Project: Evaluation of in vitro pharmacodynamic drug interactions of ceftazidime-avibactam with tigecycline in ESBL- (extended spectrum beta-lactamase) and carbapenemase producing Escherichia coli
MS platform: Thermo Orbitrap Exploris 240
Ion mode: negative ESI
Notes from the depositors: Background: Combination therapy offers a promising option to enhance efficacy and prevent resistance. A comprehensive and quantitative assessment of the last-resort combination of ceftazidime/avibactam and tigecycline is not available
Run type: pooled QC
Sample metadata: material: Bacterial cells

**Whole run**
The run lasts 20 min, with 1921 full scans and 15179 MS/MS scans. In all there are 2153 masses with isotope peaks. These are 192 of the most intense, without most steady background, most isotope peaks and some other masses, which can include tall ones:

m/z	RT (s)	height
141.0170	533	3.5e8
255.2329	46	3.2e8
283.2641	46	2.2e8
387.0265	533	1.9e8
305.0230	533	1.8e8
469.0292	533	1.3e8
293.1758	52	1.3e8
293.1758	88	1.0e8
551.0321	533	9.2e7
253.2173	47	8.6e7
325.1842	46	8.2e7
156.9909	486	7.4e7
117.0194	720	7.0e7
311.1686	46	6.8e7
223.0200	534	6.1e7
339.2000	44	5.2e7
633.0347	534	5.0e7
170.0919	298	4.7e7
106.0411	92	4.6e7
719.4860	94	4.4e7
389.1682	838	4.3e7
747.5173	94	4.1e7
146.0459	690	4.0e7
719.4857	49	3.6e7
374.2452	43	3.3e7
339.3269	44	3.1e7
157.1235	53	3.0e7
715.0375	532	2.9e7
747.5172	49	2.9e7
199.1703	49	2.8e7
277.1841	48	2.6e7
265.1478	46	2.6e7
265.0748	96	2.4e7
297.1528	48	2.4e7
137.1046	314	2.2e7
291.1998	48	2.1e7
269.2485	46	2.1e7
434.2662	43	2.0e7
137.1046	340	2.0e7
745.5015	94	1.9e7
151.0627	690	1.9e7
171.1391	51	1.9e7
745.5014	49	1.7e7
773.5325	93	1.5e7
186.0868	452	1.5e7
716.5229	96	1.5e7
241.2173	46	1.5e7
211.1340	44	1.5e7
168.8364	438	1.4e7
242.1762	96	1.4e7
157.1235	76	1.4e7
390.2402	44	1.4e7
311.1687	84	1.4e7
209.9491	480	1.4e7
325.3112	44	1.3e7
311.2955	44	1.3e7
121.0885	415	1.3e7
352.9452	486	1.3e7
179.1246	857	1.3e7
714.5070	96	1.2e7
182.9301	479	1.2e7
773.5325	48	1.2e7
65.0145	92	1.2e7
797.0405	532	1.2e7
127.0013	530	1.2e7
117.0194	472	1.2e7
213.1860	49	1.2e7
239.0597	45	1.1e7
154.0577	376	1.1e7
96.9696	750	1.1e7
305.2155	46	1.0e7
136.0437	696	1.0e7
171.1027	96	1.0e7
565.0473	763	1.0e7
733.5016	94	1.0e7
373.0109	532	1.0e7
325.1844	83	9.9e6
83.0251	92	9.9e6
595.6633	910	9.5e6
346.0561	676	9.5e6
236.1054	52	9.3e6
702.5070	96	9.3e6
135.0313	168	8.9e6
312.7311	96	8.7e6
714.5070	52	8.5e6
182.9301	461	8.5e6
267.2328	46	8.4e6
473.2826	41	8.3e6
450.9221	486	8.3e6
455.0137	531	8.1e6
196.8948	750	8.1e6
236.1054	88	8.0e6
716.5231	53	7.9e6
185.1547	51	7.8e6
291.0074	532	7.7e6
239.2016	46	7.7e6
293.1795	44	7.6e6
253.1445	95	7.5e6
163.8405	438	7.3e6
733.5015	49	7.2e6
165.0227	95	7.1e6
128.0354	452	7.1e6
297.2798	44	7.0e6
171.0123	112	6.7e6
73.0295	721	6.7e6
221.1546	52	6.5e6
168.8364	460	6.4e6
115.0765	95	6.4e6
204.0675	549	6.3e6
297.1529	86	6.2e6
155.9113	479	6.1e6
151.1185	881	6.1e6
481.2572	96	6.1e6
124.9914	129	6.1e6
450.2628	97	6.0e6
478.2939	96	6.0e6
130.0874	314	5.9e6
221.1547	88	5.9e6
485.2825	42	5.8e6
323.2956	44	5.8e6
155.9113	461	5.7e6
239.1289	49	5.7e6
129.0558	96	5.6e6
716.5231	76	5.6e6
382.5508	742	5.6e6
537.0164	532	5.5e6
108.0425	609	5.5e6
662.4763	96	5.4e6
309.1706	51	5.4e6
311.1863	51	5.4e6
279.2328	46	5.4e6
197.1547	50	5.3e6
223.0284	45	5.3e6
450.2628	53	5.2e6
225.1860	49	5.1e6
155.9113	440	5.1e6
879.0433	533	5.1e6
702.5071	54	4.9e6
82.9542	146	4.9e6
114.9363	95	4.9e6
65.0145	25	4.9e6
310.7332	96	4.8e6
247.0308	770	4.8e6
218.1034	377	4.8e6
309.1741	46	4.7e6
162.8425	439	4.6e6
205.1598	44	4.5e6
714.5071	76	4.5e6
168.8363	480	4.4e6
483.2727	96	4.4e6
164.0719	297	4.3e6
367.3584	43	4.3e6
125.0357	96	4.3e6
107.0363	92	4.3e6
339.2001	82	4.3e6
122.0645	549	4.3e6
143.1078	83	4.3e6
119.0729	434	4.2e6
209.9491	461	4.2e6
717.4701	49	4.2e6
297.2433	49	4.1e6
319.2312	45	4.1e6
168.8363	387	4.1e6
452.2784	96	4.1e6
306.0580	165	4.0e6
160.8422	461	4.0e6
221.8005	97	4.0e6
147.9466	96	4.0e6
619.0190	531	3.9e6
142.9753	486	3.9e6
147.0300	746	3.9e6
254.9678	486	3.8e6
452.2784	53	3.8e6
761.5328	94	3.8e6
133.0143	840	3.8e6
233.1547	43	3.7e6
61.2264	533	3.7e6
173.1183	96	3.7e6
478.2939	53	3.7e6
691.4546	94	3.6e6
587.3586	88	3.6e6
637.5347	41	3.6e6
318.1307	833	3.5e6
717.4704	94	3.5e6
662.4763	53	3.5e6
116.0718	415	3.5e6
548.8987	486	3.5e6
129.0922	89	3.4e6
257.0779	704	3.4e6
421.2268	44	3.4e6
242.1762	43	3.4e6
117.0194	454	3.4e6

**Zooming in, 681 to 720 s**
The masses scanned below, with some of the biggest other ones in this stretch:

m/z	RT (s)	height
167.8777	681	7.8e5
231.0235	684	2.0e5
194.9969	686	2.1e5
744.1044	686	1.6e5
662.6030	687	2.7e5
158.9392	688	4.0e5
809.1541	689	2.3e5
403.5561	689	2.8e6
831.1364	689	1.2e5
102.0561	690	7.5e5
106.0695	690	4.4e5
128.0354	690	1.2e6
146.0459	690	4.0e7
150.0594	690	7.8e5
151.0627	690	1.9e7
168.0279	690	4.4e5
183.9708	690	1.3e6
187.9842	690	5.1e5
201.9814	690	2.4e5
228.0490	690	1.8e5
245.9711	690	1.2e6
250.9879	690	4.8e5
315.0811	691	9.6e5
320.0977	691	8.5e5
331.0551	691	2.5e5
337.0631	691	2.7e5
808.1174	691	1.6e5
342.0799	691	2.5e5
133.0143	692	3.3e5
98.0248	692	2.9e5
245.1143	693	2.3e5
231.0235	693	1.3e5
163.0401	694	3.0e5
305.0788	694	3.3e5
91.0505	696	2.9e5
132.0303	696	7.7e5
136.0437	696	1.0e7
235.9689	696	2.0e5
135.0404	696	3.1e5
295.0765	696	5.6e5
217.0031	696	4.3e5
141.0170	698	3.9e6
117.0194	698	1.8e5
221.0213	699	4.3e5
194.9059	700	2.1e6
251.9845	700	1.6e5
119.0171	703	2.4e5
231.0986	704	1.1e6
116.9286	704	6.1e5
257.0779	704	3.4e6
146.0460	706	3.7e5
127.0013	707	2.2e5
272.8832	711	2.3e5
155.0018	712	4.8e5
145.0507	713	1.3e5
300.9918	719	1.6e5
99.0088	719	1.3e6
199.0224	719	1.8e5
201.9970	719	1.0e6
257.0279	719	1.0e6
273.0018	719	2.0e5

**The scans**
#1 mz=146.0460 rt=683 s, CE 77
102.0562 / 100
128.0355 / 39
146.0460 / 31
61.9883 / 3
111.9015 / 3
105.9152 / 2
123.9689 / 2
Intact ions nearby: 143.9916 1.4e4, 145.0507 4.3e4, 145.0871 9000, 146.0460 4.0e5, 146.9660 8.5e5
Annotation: The ion is C5H8NO4-. Likely class: Carboxylic acids and derivatives.
Peaks: 102.0562 C4H8NO2- (loss of CO2) | 128.0355 C5H6NO3- (loss of H2O) | 146.0460 C5H8NO4- (precursor)

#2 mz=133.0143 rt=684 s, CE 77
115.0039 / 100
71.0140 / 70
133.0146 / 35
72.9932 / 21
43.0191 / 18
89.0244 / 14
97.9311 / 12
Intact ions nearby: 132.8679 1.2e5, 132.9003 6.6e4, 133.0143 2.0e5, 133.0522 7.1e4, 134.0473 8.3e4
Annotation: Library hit: Malic acid; C4H6O5; [M-H]-; O=C(O)CC(O)C(=O)O.
Peaks: 43.0191 C2H3O- (loss of C2H2O4) | 71.0140 C3H3O2- (loss of CH2O3) | 72.9932 C2HO3- (loss of C2H4O2) | 89.0244 C3H5O3- (loss of CO2) | 115.0039 C4H3O4- (loss of H2O) | 133.0146 C4H5O5- (precursor)

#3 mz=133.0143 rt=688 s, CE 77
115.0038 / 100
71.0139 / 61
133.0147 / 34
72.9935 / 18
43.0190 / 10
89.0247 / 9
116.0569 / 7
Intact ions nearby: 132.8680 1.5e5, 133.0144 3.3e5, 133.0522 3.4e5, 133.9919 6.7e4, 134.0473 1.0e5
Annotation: [M-H]- of Malic acid (C4H6O5); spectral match. O=C(O)CC(O)C(=O)O Regioisomers cannot be ruled out by MS2.
Peaks: 43.0190 C2H3O- (loss of C2H2O4) | 71.0139 C3H3O2- (loss of CH2O3) | 72.9935 C2HO3- (loss of C2H4O2) | 89.0247 C3H5O3- (loss of CO2) | 115.0038 C4H3O4- (loss of H2O) | 133.0147 C4H5O5- (precursor)

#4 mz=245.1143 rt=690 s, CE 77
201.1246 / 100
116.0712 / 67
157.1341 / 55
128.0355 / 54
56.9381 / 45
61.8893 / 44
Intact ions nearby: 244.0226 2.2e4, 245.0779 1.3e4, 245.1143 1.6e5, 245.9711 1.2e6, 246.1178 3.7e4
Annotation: The ion is C10H17N2O5-.
Peaks: 116.0712 C5H10NO2- | 128.0355 C5H6NO3- | 157.1341 C8H17N2O- (loss of C2O4) | 201.1246 C9H17N2O3- (loss of CO2)

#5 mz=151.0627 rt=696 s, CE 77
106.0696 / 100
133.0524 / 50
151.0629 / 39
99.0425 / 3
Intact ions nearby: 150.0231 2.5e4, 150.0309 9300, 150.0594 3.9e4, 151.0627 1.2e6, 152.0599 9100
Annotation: Ion C6H7N4O-, likely [M-H]- of C6H8N4O; structure open. Much of the strong signal is not assigned to this ion.

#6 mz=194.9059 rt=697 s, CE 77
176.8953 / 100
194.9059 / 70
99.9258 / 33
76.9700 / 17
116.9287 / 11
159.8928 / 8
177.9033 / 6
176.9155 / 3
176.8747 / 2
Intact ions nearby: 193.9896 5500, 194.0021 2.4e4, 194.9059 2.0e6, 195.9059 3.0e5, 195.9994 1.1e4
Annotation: Reads as inorganic or metal-containing ion.

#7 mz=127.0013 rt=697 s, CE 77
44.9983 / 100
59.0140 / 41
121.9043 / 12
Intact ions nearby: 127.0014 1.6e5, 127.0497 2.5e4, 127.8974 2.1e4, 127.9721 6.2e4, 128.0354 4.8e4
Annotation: Probably not a sample metabolite as such: salt cluster ion, C3H4O4Na-. A better scan would help confirm this.

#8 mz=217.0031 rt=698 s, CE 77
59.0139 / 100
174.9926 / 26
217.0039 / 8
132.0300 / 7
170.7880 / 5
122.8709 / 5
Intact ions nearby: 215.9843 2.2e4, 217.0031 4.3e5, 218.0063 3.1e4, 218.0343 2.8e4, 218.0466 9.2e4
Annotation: Precursor loses C2H2O to 174.9926. Ranked ion formulas (unconfirmed): C4H11O6P2- 0.14. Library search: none.

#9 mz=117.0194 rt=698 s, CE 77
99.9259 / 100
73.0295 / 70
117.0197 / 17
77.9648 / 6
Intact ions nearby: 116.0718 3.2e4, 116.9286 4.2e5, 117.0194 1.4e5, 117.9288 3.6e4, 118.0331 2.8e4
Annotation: The ion is C4H5O4-. The spectrum may be mixed.

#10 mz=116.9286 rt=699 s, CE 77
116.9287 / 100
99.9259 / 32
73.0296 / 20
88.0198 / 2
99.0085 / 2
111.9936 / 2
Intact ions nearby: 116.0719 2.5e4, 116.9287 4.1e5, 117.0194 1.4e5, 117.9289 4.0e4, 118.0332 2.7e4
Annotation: Formula: undetermined. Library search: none.

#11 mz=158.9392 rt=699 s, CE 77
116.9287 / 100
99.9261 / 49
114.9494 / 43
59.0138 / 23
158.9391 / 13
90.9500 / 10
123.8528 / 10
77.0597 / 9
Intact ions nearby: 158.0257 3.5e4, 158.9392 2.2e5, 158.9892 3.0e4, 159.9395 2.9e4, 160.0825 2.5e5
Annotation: Reads as inorganic or metal-containing ion.

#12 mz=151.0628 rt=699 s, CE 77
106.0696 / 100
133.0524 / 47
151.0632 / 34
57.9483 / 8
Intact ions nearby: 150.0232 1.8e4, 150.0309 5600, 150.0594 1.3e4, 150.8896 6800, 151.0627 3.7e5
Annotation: Best ion formula, uncertain: C6H7N4O-. A better scan would help confirm this. Much of the strong signal is not assigned to this ion.

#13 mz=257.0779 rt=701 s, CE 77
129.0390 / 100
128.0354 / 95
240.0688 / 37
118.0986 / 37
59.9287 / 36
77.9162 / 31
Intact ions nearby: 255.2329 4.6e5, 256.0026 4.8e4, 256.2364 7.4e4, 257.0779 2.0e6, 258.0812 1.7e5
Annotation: The ion is C10H13N2O6-.

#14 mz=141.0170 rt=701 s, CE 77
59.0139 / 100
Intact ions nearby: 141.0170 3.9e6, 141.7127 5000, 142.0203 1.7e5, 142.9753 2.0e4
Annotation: Best ion formula, uncertain: C4H6NaO4-. This ion alone may not settle the call.
Peaks: 59.0139 C2H3O2- (loss of C2H3NaO2)

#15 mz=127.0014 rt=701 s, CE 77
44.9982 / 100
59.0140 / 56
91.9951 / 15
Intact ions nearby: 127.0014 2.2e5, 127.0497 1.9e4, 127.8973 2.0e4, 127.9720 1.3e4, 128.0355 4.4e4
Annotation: Probably not a sample metabolite as such: salt cluster ion, C3H4O4Na-.

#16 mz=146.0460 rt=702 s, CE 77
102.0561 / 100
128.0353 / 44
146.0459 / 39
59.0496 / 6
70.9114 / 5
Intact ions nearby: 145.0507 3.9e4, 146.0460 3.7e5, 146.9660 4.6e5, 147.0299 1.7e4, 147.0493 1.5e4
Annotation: Tentatively glutamic acid, NC(CCC(=O)O)C(=O)O (C5H9NO4, [M-H]-).
Structure candidates for C5H9NO4 [M-H]-, most likely first: glutamic acid, NC(CCC(=O)O)C(=O)O: 66% | threo-beta-Methylaspartic acid, CC(C(=O)O)C(N)C(=O)O: 6% | 3-Aminopentanedioic acid, NC(CC(=O)O)CC(=O)O: 4% | something else: 24%
Peaks: 59.0496 C3H7O- (loss of C2HNO3) | 102.0561 C4H8NO2- (loss of CO2) | 128.0353 C5H6NO3- (loss of H2O) | 146.0459 C5H8NO4- (precursor)

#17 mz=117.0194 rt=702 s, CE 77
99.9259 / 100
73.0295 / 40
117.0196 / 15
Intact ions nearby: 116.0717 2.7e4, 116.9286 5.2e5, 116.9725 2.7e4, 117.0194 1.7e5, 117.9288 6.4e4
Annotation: The ion is C4H5O4-. The spectrum may be mixed.

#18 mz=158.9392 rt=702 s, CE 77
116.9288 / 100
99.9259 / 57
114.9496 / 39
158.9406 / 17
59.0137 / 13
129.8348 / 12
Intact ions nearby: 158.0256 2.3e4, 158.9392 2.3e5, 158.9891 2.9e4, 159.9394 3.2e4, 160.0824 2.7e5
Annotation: Reads as inorganic or metal-containing ion.

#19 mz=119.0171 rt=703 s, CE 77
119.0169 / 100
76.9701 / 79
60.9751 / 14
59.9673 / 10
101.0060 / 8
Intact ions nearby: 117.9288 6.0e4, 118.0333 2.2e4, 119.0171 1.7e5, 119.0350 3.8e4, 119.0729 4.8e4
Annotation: Best ion formula, uncertain: C4H7O2S-.
Peaks: 60.9751 CHOS- (loss of C3H6O) | 76.9701 CHO2S- (loss of C3H6) | 101.0060 C4H5OS- (loss of H2O) | 119.0169 C4H7O2S- (precursor)

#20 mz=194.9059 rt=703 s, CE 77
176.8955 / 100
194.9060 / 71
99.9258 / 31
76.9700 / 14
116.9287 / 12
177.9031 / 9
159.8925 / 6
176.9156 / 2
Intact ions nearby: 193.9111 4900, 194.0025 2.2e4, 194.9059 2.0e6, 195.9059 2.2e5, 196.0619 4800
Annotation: Reads as inorganic or metal-containing ion.

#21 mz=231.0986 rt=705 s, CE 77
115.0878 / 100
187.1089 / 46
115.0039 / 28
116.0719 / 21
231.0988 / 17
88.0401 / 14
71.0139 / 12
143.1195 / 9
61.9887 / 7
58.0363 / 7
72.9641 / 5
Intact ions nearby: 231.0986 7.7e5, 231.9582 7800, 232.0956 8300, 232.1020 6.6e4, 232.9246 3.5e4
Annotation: The ion is C9H15N2O5-.
Peaks: 71.0139 C3H3O2- | 88.0401 C3H6NO2- | 115.0039 C4H3O4- | 115.0878 C5H11N2O- | 116.0719 C5H10NO2- | 143.1195 C7H15N2O- (loss of C2O4) | 187.1089 C8H15N2O3- (loss of CO2) | 231.0988 C9H15N2O5- (precursor)

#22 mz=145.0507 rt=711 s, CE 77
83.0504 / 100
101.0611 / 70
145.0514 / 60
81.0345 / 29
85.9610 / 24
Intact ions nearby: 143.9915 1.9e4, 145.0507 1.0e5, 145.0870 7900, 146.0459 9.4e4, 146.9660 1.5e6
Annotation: The ion is C6H9O4-.
Peaks: 81.0345 C5H5O- (loss of CH2O2 + H2O) | 83.0504 C5H7O- (loss of CH2O3) | 101.0611 C5H9O2- (loss of CO2) | 145.0514 C6H9O4- (precursor)

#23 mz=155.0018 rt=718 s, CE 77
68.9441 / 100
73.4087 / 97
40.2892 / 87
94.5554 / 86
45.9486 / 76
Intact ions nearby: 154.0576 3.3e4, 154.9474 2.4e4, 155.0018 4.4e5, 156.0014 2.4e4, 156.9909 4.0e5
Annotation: Best ion formula, uncertain: C3H7O5S-. A better scan would help confirm this. Much of the strong signal is not assigned to this ion.

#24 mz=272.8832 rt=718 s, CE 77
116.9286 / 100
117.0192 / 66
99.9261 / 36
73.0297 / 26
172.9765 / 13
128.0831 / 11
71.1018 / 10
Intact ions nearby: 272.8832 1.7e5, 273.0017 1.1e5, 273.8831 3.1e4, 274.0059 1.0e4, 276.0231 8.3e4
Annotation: Reads as inorganic or metal-containing ion.

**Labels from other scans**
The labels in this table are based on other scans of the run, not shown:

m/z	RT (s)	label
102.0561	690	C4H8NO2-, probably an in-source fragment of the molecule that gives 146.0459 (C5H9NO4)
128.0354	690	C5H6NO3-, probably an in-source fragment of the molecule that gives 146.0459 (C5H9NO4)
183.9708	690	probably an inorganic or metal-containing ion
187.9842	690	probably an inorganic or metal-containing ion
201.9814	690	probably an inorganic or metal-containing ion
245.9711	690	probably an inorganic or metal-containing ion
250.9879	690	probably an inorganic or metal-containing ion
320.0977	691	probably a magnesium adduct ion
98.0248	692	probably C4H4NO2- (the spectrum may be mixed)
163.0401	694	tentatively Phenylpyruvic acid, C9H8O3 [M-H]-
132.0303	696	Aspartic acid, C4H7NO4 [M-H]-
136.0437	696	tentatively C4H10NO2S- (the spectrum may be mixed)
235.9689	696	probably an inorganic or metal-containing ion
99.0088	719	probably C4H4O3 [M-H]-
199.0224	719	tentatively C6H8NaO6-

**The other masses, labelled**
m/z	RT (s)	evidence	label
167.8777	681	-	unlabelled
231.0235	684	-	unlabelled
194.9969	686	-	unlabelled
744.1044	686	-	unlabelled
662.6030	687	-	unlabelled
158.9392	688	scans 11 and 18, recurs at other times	probably an inorganic or metal-containing ion (perhaps background, or a peak's tail)
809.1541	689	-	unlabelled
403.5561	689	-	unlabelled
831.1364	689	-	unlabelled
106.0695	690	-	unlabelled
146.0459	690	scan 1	C5H8NO4-, which with 168.0279, 228.0490, 315.0811, 102.0561 and 128.0354 fits [M-H]- of C5H9NO4
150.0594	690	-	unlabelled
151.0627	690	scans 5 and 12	probably C6H8N4O [M-H]- (the spectrum may be mixed)
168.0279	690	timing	probably [M+Na-2H]- of the molecule that gives 146.0459 (C5H9NO4)
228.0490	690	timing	probably [M-H+CH3COONa]- of the molecule that gives 146.0459 (C5H9NO4)
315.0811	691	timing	probably [2M+Na-2H]- of the molecule that gives 146.0459 (C5H9NO4)
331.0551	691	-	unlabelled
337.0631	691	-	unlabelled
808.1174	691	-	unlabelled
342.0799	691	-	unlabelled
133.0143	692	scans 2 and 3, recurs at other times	putatively Malic acid, C4H6O5 [M-H]- (perhaps background, or a peak's tail)
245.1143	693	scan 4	C10H17N2O5-
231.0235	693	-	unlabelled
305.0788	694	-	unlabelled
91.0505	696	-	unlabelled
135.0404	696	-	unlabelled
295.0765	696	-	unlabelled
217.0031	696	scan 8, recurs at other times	unlabelled (perhaps background, or a peak's tail)
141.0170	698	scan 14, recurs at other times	tentatively C4H6NaO4- (perhaps background, or a peak's tail)
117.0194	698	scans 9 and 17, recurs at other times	probably C4H5O4- (the spectrum may be mixed) (perhaps background, or a peak's tail)
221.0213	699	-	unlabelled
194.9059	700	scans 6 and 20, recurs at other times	probably an inorganic or metal-containing ion (perhaps background, or a peak's tail)
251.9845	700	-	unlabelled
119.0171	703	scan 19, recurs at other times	tentatively C4H7O2S- (perhaps background, or a peak's tail)
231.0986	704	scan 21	C9H15N2O5-
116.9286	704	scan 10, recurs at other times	unlabelled (perhaps background, or a peak's tail)
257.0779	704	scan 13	probably C10H13N2O6-
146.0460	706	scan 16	tentatively glutamic acid, C5H9NO4 [M-H]-
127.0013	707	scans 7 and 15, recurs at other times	probably a salt cluster ion (perhaps background, or a peak's tail)
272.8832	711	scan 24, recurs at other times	probably an inorganic or metal-containing ion (perhaps background, or a peak's tail)
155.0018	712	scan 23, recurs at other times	tentatively C3H7O5S- (the spectrum may be mixed) (perhaps background, or a peak's tail)
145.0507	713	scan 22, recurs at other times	C6H9O4- (perhaps background, or a peak's tail)
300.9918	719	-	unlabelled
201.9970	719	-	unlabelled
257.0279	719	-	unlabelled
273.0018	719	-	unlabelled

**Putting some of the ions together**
- At 690 s, 6 masses probably come from one molecule, C5H9NO4: 146.0459 [M-H]-, 168.0279 [M+Na-2H]-, 228.0490 [M-H+CH3COONa]-, 315.0811 [2M+Na-2H]-, 102.0561 fragment and 128.0354 fragment.